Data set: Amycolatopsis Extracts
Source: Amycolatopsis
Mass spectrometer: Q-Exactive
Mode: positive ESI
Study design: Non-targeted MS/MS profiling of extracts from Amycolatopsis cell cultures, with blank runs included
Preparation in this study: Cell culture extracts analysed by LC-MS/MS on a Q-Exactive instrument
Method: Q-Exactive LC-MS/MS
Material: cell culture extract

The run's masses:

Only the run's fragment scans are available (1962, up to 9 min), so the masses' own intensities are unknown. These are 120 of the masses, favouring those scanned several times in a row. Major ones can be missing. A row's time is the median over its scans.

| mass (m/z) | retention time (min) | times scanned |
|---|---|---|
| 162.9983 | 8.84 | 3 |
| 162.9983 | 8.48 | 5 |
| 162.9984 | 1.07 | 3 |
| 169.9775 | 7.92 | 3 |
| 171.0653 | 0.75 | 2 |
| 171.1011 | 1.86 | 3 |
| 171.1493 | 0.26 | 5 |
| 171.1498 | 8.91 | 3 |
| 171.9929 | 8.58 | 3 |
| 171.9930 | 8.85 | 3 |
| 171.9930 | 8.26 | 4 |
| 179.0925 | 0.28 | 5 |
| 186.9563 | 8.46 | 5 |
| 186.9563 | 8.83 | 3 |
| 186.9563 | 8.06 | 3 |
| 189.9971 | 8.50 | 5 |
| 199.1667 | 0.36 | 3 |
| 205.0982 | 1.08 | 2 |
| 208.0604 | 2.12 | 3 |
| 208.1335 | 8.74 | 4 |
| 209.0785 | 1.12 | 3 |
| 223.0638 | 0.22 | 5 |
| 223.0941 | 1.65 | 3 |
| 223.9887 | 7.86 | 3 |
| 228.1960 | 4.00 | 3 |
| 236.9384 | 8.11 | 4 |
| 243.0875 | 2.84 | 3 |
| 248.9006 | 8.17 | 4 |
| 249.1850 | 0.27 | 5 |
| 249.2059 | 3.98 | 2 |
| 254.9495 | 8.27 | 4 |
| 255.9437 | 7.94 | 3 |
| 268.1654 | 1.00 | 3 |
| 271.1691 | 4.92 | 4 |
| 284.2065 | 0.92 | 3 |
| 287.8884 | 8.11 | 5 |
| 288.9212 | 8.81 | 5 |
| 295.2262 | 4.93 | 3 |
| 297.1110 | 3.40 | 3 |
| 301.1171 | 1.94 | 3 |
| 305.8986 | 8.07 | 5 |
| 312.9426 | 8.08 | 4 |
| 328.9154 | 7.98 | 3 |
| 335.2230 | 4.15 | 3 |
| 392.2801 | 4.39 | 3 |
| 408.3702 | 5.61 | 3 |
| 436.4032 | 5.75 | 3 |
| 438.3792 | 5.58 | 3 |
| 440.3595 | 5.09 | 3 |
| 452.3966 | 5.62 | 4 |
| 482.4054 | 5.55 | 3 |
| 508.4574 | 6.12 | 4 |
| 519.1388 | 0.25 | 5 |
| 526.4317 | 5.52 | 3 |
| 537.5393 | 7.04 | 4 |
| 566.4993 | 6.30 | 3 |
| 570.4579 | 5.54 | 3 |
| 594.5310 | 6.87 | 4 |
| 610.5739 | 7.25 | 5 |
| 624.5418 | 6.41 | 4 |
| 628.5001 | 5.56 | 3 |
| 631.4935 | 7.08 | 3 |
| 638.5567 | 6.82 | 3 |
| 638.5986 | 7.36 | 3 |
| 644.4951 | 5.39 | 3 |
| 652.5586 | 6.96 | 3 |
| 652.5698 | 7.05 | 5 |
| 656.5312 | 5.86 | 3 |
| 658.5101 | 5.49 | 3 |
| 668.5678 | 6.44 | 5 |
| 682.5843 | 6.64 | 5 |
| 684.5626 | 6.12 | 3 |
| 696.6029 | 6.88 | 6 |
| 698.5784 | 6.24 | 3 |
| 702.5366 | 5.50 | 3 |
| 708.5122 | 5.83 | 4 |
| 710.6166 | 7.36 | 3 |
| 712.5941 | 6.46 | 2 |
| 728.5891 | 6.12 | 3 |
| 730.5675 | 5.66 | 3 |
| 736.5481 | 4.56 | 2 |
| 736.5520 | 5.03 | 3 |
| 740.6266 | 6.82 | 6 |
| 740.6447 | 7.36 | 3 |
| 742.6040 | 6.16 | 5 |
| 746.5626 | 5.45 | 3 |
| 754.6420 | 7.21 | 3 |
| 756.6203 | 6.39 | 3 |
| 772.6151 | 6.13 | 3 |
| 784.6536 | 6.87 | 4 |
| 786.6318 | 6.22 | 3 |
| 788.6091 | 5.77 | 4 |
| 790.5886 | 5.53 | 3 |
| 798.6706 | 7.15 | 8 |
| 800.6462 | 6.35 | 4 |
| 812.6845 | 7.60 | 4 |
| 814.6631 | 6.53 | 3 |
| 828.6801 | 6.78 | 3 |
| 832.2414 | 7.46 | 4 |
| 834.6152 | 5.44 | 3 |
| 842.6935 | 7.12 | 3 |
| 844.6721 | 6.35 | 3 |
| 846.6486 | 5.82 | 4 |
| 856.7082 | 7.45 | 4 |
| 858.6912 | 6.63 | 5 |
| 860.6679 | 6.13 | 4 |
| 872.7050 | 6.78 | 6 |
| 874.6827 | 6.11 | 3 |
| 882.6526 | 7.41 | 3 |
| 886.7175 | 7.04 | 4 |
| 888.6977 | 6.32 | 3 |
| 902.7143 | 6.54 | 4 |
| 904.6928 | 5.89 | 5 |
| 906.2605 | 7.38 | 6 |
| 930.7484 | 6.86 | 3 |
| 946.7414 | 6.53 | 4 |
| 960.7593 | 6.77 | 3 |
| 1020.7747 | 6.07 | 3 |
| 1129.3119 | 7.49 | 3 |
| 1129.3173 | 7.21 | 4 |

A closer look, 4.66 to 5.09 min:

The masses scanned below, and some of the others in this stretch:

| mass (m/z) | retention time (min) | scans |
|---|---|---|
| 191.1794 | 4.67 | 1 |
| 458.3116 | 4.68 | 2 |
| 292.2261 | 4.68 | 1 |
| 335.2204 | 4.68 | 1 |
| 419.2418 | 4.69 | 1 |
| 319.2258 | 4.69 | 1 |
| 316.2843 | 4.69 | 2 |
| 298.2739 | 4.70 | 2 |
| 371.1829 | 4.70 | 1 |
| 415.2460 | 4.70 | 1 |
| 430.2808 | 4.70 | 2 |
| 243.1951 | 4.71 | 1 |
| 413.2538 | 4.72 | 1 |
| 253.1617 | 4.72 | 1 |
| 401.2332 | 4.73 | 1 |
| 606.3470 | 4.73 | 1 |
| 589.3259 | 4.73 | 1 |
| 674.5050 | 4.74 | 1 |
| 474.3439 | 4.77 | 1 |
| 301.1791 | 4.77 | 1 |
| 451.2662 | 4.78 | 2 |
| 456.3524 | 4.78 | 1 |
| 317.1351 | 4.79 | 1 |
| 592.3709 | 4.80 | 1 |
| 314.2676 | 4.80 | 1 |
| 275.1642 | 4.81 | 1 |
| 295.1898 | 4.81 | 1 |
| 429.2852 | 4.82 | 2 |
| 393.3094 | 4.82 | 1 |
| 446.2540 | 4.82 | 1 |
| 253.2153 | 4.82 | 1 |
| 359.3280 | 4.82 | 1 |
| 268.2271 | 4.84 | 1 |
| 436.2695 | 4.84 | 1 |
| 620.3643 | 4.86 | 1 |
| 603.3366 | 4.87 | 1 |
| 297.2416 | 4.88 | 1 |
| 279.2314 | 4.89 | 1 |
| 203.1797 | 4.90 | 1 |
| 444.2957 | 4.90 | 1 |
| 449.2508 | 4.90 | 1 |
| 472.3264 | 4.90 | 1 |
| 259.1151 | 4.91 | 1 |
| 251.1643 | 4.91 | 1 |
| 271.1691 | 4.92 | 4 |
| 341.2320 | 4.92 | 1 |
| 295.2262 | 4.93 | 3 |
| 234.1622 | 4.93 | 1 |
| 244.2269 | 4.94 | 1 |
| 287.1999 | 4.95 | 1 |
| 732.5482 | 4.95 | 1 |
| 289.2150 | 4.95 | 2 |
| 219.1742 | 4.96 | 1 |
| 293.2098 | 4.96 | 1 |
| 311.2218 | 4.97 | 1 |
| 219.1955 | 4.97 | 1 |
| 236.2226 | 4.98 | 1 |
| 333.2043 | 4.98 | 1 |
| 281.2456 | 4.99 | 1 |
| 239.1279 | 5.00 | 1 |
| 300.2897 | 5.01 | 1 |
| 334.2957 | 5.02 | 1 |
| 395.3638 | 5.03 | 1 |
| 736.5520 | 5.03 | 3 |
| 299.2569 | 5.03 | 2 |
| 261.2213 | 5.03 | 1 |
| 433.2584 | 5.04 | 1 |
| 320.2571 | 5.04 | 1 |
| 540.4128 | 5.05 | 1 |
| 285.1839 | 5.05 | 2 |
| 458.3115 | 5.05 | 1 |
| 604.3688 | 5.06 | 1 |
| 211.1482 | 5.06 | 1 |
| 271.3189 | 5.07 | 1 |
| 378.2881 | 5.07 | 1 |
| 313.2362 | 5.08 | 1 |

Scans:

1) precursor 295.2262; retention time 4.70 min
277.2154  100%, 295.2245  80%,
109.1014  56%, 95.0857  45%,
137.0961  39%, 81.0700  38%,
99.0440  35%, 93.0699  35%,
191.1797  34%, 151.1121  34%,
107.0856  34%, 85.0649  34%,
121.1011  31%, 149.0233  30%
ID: Tentative: FA 18:3;O (C18H30O3, [M+H]+). The places of the oxygens and of any double bond are not determined. Class: fatty acid.
Annotated peaks: 295.2245: precursor; 277.2154: C18H29O2+ (H2O lost); 151.1121: C10H15O+; 137.0961: C9H13O+; 121.1011: C9H13+; 109.1014: C8H13+; 107.0856: C8H11+; 95.0857: C7H11+; 93.0699: C7H9+; 81.0700: C6H9+

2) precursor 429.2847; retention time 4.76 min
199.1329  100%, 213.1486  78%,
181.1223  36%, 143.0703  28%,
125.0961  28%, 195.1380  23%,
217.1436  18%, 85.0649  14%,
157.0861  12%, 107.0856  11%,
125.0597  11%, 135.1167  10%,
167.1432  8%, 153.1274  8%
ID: Level 3: related to the [M+H]+ ion of Bonactin, CCC(O)CC1CCC(C(C)C(=O)OC(C)CC2CCC(C(C)C(=O)O)O2)O1, with +C2H4 (+28.0313 Da). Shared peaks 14, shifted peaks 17. Likely C23H40O7, observed as [M+H]+. Treat the relationship as a lead only.
Annotated peaks: 217.1436: C11H21O4+; 213.1486: C12H21O3+; 199.1329: C11H19O3+; 195.1380: C12H19O2+; 181.1223: C11H17O2+; 167.1432: C11H19O+; 153.1274: C10H17O+; 143.0703: C7H11O3+; 135.1167: C10H15+; 125.0961: C8H13O+; 125.0597: C7H9O2+; 107.0856: C8H11+; 85.0649: C5H9O+

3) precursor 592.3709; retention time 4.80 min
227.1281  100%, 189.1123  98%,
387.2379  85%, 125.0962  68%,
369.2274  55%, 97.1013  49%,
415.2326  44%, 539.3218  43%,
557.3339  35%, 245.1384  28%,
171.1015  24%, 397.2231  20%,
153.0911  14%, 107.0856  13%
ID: Ion C29H54NO11+, likely [M+NH4]+ of C29H50O11; structure open. Estimated probability 0.99.
Annotated peaks: 557.3339: C29H49O10+ (H2O + NH3 lost); 539.3218: C29H47O9+ (2 H2O + NH3 lost); 415.2326: C21H35O8+; 387.2379: C20H35O7+; 369.2274: C20H33O6+; 245.1384: C12H21O5+; 227.1281: C12H19O4+; 189.1123: C9H17O4+; 171.1015: C9H15O3+; 153.0911: C9H13O2+; 125.0962: C8H13O+; 107.0856: C8H11+; 97.1013: C7H13+

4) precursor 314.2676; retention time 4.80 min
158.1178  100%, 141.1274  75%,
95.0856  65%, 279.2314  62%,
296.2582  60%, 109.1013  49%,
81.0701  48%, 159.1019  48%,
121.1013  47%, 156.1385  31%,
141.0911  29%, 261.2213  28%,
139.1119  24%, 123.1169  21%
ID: Composition C18H36NO3+; not identified further. Estimated probability 0.99. Class: Fatty Acyls.
Annotated peaks: 296.2582: C18H34NO2+ (H2O lost); 279.2314: C18H31O2+ (H2O + NH3 lost); 261.2213: C18H29O+ (2 H2O + NH3 lost); 159.1019: C8H15O3+; 158.1178: C8H16NO2+; 156.1385: C9H18NO+; 141.1274: C9H17O+; 141.0911: C8H13O2+; 139.1119: C9H15O+; 123.1169: C9H15+; 121.1013: C9H13+; 109.1013: C8H13+; 95.0856: C7H11+; 81.0701: C6H9+

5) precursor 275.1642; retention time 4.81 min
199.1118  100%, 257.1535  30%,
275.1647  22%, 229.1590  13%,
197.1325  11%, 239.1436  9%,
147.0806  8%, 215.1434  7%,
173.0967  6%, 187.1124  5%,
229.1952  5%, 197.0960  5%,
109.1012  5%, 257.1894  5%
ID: Composition C17H23O3+; not identified further. Estimated probability 1.00.
Annotated peaks: 275.1647: precursor; 257.1535: C17H21O2+ (H2O lost); 239.1436: C17H19O+ (2 H2O lost); 229.1590: C16H21O+ (CH2O2 lost); 215.1434: C15H19O+ (C2H4O2 lost); 199.1118: C14H15O+ (C3H8O2 lost); 197.1325: C15H17+ (C2H6O3 lost); 197.0960: C14H13O+; 187.1124: C13H15O+ (C4H8O2 lost); 173.0967: C12H13O+; 147.0806: C10H11O+; 109.1012: C8H13+

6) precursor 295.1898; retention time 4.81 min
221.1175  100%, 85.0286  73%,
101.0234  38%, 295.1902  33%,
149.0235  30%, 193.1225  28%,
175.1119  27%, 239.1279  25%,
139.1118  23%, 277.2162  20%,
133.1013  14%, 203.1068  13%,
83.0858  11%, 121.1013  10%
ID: Ion C17H27O4+, likely [M+H]+ of C17H26O4; structure open. Estimated probability 0.85.
Annotated peaks: 295.1902: precursor; 239.1279: C13H19O4+ (C4H8 lost); 221.1175: C13H17O3+ (C4H10O lost); 193.1225: C12H17O2+; 175.1119: C12H15O+; 149.0235: C8H5O3+; 139.1118: C9H15O+; 133.1013: C10H13+; 121.1013: C9H13+; 101.0234: C4H5O3+; 85.0286: C4H5O2+; 83.0858: C6H11+

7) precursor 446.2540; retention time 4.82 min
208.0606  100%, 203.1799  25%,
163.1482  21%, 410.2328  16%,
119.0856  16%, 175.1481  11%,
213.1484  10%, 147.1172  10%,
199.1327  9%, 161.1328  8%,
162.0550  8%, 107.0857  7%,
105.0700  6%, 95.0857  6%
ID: Tentative composition C25H36NO6+. Estimated probability 0.88.
Annotated peaks: 410.2328: C25H32NO4+ (2 H2O lost); 213.1484: C12H21O3+; 208.0606: C10H10NO4+; 203.1799: C15H23+; 199.1327: C11H19O3+; 175.1481: C13H19+; 163.1482: C12H19+; 162.0550: C9H8NO2+; 161.1328: C12H17+; 147.1172: C11H15+; 119.0856: C9H11+; 107.0857: C8H11+; 105.0700: C8H9+; 95.0857: C7H11+

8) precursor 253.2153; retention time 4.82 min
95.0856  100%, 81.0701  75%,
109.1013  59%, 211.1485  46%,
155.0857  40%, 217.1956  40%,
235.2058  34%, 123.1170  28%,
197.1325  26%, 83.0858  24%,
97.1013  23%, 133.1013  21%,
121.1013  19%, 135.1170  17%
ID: Composition C16H29O2+; not identified further. Estimated probability 1.00. Class: Fatty Acyls.
Annotated peaks: 235.2058: C16H27O+ (H2O lost); 217.1956: C16H25+ (2 H2O lost); 135.1170: C10H15+; 133.1013: C10H13+; 123.1170: C9H15+; 121.1013: C9H13+; 109.1013: C8H13+; 97.1013: C7H13+; 95.0856: C7H11+; 83.0858: C6H11+; 81.0701: C6H9+

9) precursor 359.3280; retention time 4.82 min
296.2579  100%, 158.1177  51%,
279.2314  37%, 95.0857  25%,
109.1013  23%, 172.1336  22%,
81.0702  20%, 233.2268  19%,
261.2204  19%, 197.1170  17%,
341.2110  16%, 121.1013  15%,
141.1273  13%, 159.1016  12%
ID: Tentative composition C20H43N2O3+. Estimated probability 0.67.
Annotated peaks: 296.2579: C18H34NO2+; 233.2268: C17H29+; 197.1170: C11H17O3+; 172.1336: C9H18NO2+; 159.1016: C8H15O3+; 158.1177: C8H16NO2+; 141.1273: C9H17O+; 121.1013: C9H13+; 109.1013: C8H13+; 95.0857: C7H11+; 81.0702: C6H9+

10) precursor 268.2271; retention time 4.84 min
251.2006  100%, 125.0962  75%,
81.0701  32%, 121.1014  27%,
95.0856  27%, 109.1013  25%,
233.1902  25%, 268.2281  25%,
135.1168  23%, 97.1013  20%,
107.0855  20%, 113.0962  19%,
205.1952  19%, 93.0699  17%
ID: Composition C16H30NO2+; not identified further. Estimated probability 0.99.
Annotated peaks: 268.2281: precursor; 251.2006: C16H27O2+ (NH3 lost); 233.1902: C16H25O+ (H2O + NH3 lost); 205.1952: C15H25+ (CH5NO2 lost); 135.1168: C10H15+; 125.0962: C8H13O+; 121.1014: C9H13+; 113.0962: C7H13O+; 109.1013: C8H13+; 107.0855: C8H11+; 97.1013: C7H13+; 95.0856: C7H11+; 93.0699: C7H9+; 81.0701: C6H9+

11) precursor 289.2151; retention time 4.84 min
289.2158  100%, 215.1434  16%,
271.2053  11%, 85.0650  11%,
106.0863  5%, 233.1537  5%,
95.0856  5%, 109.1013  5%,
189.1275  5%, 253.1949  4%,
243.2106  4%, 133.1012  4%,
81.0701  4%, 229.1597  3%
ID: Composition C19H29O2+; not identified further. Estimated probability 1.00.
Annotated peaks: 289.2158: precursor; 271.2053: C19H27O+ (H2O lost); 253.1949: C19H25+ (2 H2O lost); 243.2106: C18H27+ (CH2O2 lost); 233.1537: C15H21O2+ (C4H8 lost); 229.1597: C16H21O+ (C3H8O lost); 215.1434: C15H19O+ (C4H10O lost); 189.1275: C13H17O+; 133.1012: C10H13+; 109.1013: C8H13+; 95.0856: C7H11+; 85.0650: C5H9O+; 81.0701: C6H9+

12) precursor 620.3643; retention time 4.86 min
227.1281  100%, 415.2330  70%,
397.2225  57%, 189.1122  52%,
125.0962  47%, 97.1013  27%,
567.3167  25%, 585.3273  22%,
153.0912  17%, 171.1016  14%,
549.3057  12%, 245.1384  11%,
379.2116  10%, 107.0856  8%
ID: Tentative composition C30H54NO12+.
Annotated peaks: 585.3273: C30H49O11+ (H2O + NH3 lost); 567.3167: C30H47O10+ (2 H2O + NH3 lost); 549.3057: C30H45O9+; 415.2330: C21H35O8+; 397.2225: C21H33O7+; 245.1384: C12H21O5+; 227.1281: C12H19O4+; 189.1122: C9H17O4+; 171.1016: C9H15O3+; 153.0912: C9H13O2+; 125.0962: C8H13O+; 107.0856: C8H11+; 97.1013: C7H13+

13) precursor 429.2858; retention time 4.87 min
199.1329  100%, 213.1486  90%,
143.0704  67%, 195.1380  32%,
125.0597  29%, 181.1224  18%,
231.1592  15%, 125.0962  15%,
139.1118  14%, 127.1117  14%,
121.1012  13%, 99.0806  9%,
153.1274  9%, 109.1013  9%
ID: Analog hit: Bonactin | CCC(O)CC1CCC(C(C)C(=O)OC(C)CC2CCC(C(C)C(=O)O)O2)O1 | [M+H]+ | delta +28.0313 | +C2H4. (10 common, 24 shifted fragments) So [M+H]+ of C23H40O7. The scaffold is a hypothesis.
Annotated peaks: 231.1592: C12H23O4+; 213.1486: C12H21O3+; 199.1329: C11H19O3+; 195.1380: C12H19O2+; 181.1224: C11H17O2+; 153.1274: C10H17O+; 143.0704: C7H11O3+; 139.1118: C9H15O+; 125.0962: C8H13O+; 125.0597: C7H9O2+; 121.1012: C9H13+; 109.1013: C8H13+; 99.0806: C6H11O+

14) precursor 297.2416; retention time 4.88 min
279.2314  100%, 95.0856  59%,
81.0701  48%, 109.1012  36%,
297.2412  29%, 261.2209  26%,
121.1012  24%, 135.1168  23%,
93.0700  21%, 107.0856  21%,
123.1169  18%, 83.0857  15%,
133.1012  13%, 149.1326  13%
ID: Composition C18H33O3+; not identified further. Estimated probability 1.00.
Annotated peaks: 297.2412: precursor; 279.2314: C18H31O2+ (H2O lost); 261.2209: C18H29O+ (2 H2O lost); 149.1326: C11H17+; 135.1168: C10H15+; 133.1012: C10H13+; 123.1169: C9H15+; 121.1012: C9H13+; 109.1012: C8H13+; 107.0856: C8H11+; 95.0856: C7H11+; 93.0700: C7H9+; 83.0857: C6H11+; 81.0701: C6H9+

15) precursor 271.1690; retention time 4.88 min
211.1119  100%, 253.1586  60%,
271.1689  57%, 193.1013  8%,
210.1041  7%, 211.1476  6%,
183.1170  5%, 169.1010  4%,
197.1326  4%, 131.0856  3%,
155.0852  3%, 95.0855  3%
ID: Composition C18H23O2+; not identified further. Estimated probability 1.00.
Annotated peaks: 271.1689: precursor; 253.1586: C18H21O+ (H2O lost); 211.1476: C16H19+ (C2H4O2 lost); 211.1119: C15H15O+ (C3H8O lost); 193.1013: C15H13+; 183.1170: C14H15+ (C4H8O2 lost); 169.1010: C13H13+

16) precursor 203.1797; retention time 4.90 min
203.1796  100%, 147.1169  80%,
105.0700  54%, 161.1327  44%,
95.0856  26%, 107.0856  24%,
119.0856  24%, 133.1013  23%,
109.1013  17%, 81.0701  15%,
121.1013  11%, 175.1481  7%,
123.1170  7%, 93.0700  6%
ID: Composition C15H23+; not identified further. Estimated probability 1.00.
Annotated peaks: 203.1796: precursor; 175.1481: C13H19+ (C2H4 lost); 161.1327: C12H17+ (C3H6 lost); 147.1169: C11H15+ (C4H8 lost); 133.1013: C10H13+ (C5H10 lost); 123.1170: C9H15+ (C6H8 lost); 121.1013: C9H13+ (C6H10 lost); 119.0856: C9H11+ (C6H12 lost); 109.1013: C8H13+ (C7H10 lost); 107.0856: C8H11+ (C7H12 lost); 105.0700: C8H9+ (C7H14 lost); 95.0856: C7H11+; 93.0700: C7H9+; 81.0701: C6H9+

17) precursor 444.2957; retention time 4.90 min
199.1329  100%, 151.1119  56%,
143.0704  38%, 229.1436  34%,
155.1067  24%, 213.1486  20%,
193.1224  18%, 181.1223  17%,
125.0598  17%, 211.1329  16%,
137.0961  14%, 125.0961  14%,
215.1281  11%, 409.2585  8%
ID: Level 3: related to the [M+NH4]+ ion of 2-[5-[2-[2-[5-(2-oxopropyl)oxolan-2-yl]propanoyloxy]butyl]oxolan-2-yl]propanoic acid, CCC(CC1CCC(C(C)C(=O)O)O1)OC(=O)C(C)C1CCC(CC(C)=O)O1, with +C2H4 (+28.0313 Da). 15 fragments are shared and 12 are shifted. Ion C23H42NO7+, neutral C23H38O7. The link is tentative.
Annotated peaks: 409.2585: C23H37O6+ (H2O + NH3 lost); 229.1436: C12H21O4+; 211.1329: C12H19O3+; 199.1329: C11H19O3+; 193.1224: C12H17O2+; 181.1223: C11H17O2+; 155.1067: C9H15O2+; 151.1119: C10H15O+; 143.0704: C7H11O3+; 137.0961: C9H13O+; 125.0961: C8H13O+; 125.0598: C7H9O2+

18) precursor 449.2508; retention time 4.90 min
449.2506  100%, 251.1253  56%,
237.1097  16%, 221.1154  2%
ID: Elutes with scan 17, and together they fit one molecule, C23H38O7, as [M+NH4]+ there and [M+Na]+ here. So this ion is probably C23H38NaO7+.
Annotated peaks: 449.2506: precursor; 251.1253: C12H20NaO4+; 237.1097: C11H18NaO4+

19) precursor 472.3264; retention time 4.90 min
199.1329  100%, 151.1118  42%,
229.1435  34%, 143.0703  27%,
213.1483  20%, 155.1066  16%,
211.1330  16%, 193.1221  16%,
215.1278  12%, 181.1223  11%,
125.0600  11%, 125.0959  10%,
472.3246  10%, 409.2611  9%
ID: Tentative composition C25H46NO7+. Estimated probability 0.88.
Annotated peaks: 472.3246: precursor; 409.2611: C23H37O6+; 229.1435: C12H21O4+; 215.1278: C11H19O4+; 213.1483: C12H21O3+; 211.1330: C12H19O3+; 199.1329: C11H19O3+; 193.1221: C12H17O2+; 181.1223: C11H17O2+; 155.1066: C9H15O2+; 151.1118: C10H15O+; 143.0703: C7H11O3+; 125.0959: C8H13O+; 125.0600: C7H9O2+

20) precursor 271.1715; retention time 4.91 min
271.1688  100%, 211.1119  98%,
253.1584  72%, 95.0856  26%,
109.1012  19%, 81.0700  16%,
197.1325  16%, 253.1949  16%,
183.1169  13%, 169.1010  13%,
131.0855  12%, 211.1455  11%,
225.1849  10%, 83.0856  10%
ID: Composition C18H23O2+; not identified further. Estimated probability 1.00.
Annotated peaks: 271.1688: precursor; 253.1584: C18H21O+ (H2O lost); 211.1119: C15H15O+ (C3H8O lost); 197.1325: C15H17+ (C3H6O2 lost); 183.1169: C14H15+ (C4H8O2 lost); 169.1010: C13H13+; 131.0855: C10H11+; 109.1012: C8H13+; 95.0856: C7H11+; 83.0856: C6H11+; 81.0700: C6H9+

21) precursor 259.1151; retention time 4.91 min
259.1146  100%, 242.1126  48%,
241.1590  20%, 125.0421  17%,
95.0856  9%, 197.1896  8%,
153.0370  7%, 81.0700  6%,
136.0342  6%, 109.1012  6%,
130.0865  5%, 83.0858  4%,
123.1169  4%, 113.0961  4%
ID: Low-mass fragments fit 109.1012 C8H13+, 95.0856 C7H11+, 83.0858 C6H11+, 81.0700 C6H9+.

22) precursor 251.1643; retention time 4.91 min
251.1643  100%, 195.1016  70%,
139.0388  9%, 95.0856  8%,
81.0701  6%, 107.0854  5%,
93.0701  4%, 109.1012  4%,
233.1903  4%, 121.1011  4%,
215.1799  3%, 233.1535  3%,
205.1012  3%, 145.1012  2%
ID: The ion is best explained as C15H23O3+.
Annotated peaks: 251.1643: precursor; 233.1535: C15H21O2+ (H2O lost); 195.1016: C11H15O3+ (C4H8 lost); 139.0388: C7H7O3+; 121.1011: C9H13+; 109.1012: C8H13+; 107.0854: C8H11+; 95.0856: C7H11+; 93.0701: C7H9+; 81.0701: C6H9+

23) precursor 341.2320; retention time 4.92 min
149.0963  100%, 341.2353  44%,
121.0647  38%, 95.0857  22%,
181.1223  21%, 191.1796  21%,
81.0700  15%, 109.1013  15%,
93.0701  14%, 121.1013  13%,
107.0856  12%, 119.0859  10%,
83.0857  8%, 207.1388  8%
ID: Ion C19H33O5+, likely [M+H]+ of C19H32O5; structure open. Estimated probability 0.80.
Annotated peaks: 341.2353: precursor; 207.1388: C13H19O2+; 191.1796: C14H23+; 181.1223: C11H17O2+; 149.0963: C10H13O+; 121.1013: C9H13+; 121.0647: C8H9O+; 119.0859: C9H11+; 109.1013: C8H13+; 107.0856: C8H11+; 95.0857: C7H11+; 93.0701: C7H9+; 83.0857: C6H11+; 81.0700: C6H9+

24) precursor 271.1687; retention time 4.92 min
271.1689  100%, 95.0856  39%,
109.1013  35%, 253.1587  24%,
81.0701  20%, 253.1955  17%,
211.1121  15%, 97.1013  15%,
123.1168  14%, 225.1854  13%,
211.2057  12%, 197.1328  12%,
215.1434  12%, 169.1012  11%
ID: Composition C18H23O2+; not identified further. Estimated probability 1.00.
Annotated peaks: 271.1689: precursor; 253.1587: C18H21O+ (H2O lost); 215.1434: C15H19O+ (C3H4O lost); 211.1121: C15H15O+ (C3H8O lost); 197.1328: C15H17+ (C3H6O2 lost); 169.1012: C13H13+; 123.1168: C9H15+; 109.1013: C8H13+; 97.1013: C7H13+; 95.0856: C7H11+; 81.0701: C6H9+

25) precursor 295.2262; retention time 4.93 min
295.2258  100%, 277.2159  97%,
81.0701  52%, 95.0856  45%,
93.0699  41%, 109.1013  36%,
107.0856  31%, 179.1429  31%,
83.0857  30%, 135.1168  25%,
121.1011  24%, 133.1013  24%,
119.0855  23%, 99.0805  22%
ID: Composition C18H31O3+; not identified further. Estimated probability 1.00.
Annotated peaks: 295.2258: precursor; 277.2159: C18H29O2+ (H2O lost); 179.1429: C12H19O+; 135.1168: C10H15+; 133.1013: C10H13+; 121.1011: C9H13+; 119.0855: C9H11+; 109.1013: C8H13+; 107.0856: C8H11+; 99.0805: C6H11O+; 95.0856: C7H11+; 93.0699: C7H9+; 83.0857: C6H11+; 81.0701: C6H9+

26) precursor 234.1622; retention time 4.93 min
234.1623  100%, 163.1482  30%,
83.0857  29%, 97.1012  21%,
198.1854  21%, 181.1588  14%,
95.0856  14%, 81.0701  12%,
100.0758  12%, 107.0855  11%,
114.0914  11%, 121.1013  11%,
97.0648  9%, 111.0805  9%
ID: Tentative composition C12H25ClNO+. This scan alone may not settle the call. Estimated probability 0.77.
Annotated peaks: 234.1623: precursor; 198.1854: C12H24NO+ (HCl lost); 121.1013: C9H13+; 114.0914: C6H12NO+; 111.0805: C7H11O+; 107.0855: C8H11+; 100.0758: C5H10NO+; 97.1012: C7H13+; 97.0648: C6H9O+; 95.0856: C7H11+; 83.0857: C6H11+; 81.0701: C6H9+

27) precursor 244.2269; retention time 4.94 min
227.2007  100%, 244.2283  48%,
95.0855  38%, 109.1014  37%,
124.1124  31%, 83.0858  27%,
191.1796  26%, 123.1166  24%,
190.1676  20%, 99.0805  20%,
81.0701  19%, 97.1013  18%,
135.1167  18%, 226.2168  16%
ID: Tentatively N-lauroylethanolamine, CCCCCCCCCCCC(=O)NCCO or a related isomer (C14H29NO2, [M+H]+). Estimated probability 0.68. Class: Organonitrogen compounds.
Annotated peaks: 244.2283: precursor; 227.2007: C14H27O2+ (NH3 lost); 226.2168: C14H28NO+ (H2O lost); 191.1796: C14H23+ (2 H2O + NH3 lost); 124.1124: C8H14N+; 123.1166: C9H15+; 109.1014: C8H13+; 99.0805: C6H11O+; 97.1013: C7H13+; 95.0855: C7H11+; 83.0858: C6H11+; 81.0701: C6H9+

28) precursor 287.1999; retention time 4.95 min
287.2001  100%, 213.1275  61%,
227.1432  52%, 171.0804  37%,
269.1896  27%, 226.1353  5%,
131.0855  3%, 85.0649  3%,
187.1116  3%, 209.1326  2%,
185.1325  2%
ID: Composition C19H27O2+; not identified further. Estimated probability 1.00. Class: Prenol lipids.
Annotated peaks: 287.2001: precursor; 269.1896: C19H25O+ (H2O lost); 227.1432: C16H19O+ (C3H8O lost); 213.1275: C15H17O+ (C4H10O lost); 209.1326: C16H17+; 187.1116: C13H15O+; 171.0804: C12H11O+; 131.0855: C10H11+; 85.0649: C5H9O+

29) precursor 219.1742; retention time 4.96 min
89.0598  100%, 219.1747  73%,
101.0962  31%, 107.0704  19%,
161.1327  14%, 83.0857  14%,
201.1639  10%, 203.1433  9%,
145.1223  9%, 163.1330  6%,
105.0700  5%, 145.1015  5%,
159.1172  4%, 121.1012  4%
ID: Composition C15H23O+; not identified further.

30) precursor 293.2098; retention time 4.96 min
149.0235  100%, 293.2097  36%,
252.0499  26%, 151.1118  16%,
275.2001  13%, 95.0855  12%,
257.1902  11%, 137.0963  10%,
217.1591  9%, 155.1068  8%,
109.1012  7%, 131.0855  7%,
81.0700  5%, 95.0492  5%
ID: Ion C18H29O3+, likely [M+H]+ of C18H28O3; structure open.

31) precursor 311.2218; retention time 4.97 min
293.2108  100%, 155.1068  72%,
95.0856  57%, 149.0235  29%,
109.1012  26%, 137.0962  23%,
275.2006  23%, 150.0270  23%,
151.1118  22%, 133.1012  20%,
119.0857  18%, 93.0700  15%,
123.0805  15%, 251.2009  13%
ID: Composition C18H31O4+; not identified further. Estimated probability 1.00.
Annotated peaks: 293.2108: C18H29O3+ (H2O lost); 275.2006: C18H27O2+ (2 H2O lost); 251.2009: C16H27O2+ (C2H4O2 lost); 155.1068: C9H15O2+; 151.1118: C10H15O+; 137.0962: C9H13O+; 133.1012: C10H13+; 123.0805: C8H11O+; 119.0857: C9H11+; 109.1012: C8H13+; 95.0856: C7H11+; 93.0700: C7H9+

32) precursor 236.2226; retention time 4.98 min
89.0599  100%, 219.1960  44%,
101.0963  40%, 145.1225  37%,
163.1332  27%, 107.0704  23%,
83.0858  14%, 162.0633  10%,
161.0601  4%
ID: [M+NH4]+ of C12H26O3, probably 1-[2-(2-butoxyethoxy)ethoxy]butane, CCCCOCCOCCOCCCC. Estimated probability 0.80. Class: Organooxygen compounds.
Candidates for C12H26O3 [M+NH4]+, with the chance of each: 1-[2-(2-butoxyethoxy)ethoxy]butane, CCCCOCCOCCOCCCC 0.80; not listed 0.20
Annotated peaks: 219.1960: C12H27O3+ (NH3 lost); 163.1332: C8H19O3+ (*OCCOCCOCCCC); 107.0704: C4H11O3+; 101.0963: C6H13O+ (*CCOCCCC); 83.0858: C6H11+

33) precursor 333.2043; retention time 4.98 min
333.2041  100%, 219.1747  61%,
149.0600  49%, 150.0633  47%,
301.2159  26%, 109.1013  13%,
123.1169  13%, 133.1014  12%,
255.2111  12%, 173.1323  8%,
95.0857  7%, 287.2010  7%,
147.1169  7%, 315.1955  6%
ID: Tentatively Carnosic acid, CC(C)c1cc2c(c(O)c1O)C1(C(=O)O)CCCC(C)(C)C1CC2 (C20H28O4, [M+H]+). This scan alone may not settle the call. Estimated probability 0.59.
Candidates for C20H28O4 [M+H]+, with the chance of each: Carnosic acid, CC(C)c1cc2c(c(O)c1O)C1(C(=O)O)CCCC(C)(C)C1CC2 0.59; not listed 0.41
Annotated peaks: 333.2041: precursor; 315.1955: C20H27O3+ (H2O lost); 287.2010: C19H27O2+ (CH2O2 lost); 255.2111: C19H27+ (CH2O4 lost); 219.1747: C15H23O+; 173.1323: C13H17+; 149.0600: C9H9O2+; 147.1169: C11H15+; 133.1014: C10H13+; 123.1169: C9H15+; 109.1013: C8H13+; 95.0857: C7H11+

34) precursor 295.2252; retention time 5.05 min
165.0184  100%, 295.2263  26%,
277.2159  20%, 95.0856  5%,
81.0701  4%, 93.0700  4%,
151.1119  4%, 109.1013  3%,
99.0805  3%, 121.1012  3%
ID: Composition C18H31O3+; not identified further. Much of the strong signal is not assigned to this ion.

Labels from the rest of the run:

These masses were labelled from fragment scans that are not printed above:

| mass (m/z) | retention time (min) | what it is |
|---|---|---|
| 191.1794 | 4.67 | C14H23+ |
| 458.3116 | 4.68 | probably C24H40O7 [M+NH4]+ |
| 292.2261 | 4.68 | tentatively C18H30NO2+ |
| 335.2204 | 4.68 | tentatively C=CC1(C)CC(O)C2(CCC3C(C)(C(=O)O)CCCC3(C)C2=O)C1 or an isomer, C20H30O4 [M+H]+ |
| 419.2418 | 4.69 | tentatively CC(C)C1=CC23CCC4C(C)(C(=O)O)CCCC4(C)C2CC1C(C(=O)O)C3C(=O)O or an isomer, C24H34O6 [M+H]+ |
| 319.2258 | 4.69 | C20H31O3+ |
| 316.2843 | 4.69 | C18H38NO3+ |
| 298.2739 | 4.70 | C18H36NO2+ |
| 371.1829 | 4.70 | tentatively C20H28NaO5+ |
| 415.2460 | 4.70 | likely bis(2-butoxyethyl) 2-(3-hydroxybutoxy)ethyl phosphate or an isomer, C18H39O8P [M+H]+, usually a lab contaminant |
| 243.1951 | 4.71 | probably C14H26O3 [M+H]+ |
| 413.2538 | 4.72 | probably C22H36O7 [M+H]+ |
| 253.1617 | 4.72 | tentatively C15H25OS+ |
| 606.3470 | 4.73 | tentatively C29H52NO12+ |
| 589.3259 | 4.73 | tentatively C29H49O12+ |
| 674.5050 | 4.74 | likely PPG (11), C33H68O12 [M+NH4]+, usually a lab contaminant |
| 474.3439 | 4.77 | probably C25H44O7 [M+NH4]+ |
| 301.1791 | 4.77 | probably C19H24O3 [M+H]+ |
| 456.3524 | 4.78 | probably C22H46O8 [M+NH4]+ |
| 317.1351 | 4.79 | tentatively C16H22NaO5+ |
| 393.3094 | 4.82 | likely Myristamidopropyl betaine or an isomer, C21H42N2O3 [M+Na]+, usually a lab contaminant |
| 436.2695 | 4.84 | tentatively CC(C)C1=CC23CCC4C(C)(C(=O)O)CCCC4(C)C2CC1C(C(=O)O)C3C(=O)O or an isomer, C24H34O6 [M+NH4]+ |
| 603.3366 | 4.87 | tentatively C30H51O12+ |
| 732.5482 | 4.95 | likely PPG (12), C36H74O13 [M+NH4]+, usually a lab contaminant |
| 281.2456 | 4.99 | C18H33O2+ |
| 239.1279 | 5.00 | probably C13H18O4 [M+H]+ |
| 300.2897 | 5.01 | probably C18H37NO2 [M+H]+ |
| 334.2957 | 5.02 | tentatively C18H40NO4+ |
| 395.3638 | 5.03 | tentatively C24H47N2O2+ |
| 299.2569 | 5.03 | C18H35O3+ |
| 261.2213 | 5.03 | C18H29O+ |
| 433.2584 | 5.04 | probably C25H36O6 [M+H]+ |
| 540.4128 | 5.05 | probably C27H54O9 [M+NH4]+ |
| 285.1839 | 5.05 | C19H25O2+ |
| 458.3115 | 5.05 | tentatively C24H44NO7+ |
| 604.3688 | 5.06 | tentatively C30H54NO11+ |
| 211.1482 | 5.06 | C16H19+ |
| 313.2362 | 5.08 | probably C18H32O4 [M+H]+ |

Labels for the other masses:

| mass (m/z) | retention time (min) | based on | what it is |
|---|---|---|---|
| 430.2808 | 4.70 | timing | probably [M+NH4]+ of the molecule that gives 413.2538 (C22H36O7) |
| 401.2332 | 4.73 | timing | probably [M+H-H2O]+ of the molecule that gives 419.2418 (C24H34O6) |
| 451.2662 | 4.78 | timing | probably [M+Na]+ of the molecule that gives 429.2852 (C23H40O7) |
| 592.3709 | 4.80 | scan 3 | probably C29H50O11 [M+NH4]+ |
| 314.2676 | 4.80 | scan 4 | C18H36NO3+ |
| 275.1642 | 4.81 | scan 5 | C17H23O3+ |
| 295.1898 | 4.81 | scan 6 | probably C17H26O4 [M+H]+ |
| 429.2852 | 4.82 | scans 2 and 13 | probably C23H40O7 [M+H]+ |
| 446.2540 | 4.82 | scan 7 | tentatively C25H36NO6+ |
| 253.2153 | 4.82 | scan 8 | C16H29O2+ |
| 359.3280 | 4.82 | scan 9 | tentatively C20H43N2O3+ |
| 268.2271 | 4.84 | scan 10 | C16H30NO2+ |
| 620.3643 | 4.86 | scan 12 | tentatively C30H54NO12+ |
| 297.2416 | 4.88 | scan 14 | C18H33O3+ |
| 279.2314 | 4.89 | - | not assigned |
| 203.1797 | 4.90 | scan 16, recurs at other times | C15H23+ (perhaps background, or a peak's tail) |
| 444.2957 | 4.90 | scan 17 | probably C23H38O7 [M+NH4]+ |
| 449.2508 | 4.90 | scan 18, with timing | probably [M+Na]+ of the molecule that gives 444.2957 (C23H38O7) |
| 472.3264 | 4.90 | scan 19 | tentatively C25H46NO7+ |
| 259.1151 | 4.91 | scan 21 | not assigned |
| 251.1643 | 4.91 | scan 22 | C15H23O3+ |
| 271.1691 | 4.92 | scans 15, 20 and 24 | C18H23O2+ |
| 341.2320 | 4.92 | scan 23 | probably C19H32O5 [M+H]+ |
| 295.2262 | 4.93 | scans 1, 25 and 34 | tentatively FA 18:3;O or an isomer, C18H30O3 [M+H]+ |
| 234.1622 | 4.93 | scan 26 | tentatively C12H25ClNO+ |
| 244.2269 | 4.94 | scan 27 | tentatively N-lauroylethanolamine or an isomer, C14H29NO2 [M+H]+ |
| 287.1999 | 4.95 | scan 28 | C19H27O2+ |
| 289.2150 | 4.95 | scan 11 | C19H29O2+ |
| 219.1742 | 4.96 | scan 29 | probably C15H23O+ |
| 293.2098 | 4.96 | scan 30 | probably C18H28O3 [M+H]+ |
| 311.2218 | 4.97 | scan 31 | C18H31O4+ |
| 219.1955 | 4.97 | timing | probably [M+H]+ of the molecule that gives 236.2226 (likely 1-[2-(2-butoxyethoxy)ethoxy]butane), usually a lab contaminant |
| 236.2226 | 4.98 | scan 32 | likely 1-[2-(2-butoxyethoxy)ethoxy]butane, C12H26O3 [M+NH4]+, usually a lab contaminant |
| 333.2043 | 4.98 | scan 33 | tentatively Carnosic acid, C20H28O4 [M+H]+ |
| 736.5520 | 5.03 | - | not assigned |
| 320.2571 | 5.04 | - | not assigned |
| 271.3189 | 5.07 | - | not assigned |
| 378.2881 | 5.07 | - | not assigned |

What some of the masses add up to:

- At 4.69 min, 2 masses probably come from one molecule, tentatively CC(C)C1=CC23CCC4C(C)(C(=O)O)CCCC4(C)C2CC1C(C(=O)O)C3C(=O)O or an isomer (C24H34O6): 419.2418 [M+H]+ and 401.2332 [M+H-H2O]+.
- At 4.72 min, 2 masses probably come from one molecule, C22H36O7: 413.2538 [M+H]+ and 430.2808 [M+NH4]+.
- At 4.82 min, 2 masses probably come from one molecule, C23H40O7: 429.2852 [M+H]+ and 451.2662 [M+Na]+.
- At 4.90 min, 2 masses probably come from one molecule, C23H38O7: 444.2957 [M+NH4]+ and 449.2508 [M+Na]+.
- At 4.98 min, 2 masses probably come from one molecule, likely 1-[2-(2-butoxyethoxy)ethoxy]butane (C12H26O3), usually a lab contaminant: 236.2226 [M+NH4]+ and 219.1955 [M+H]+.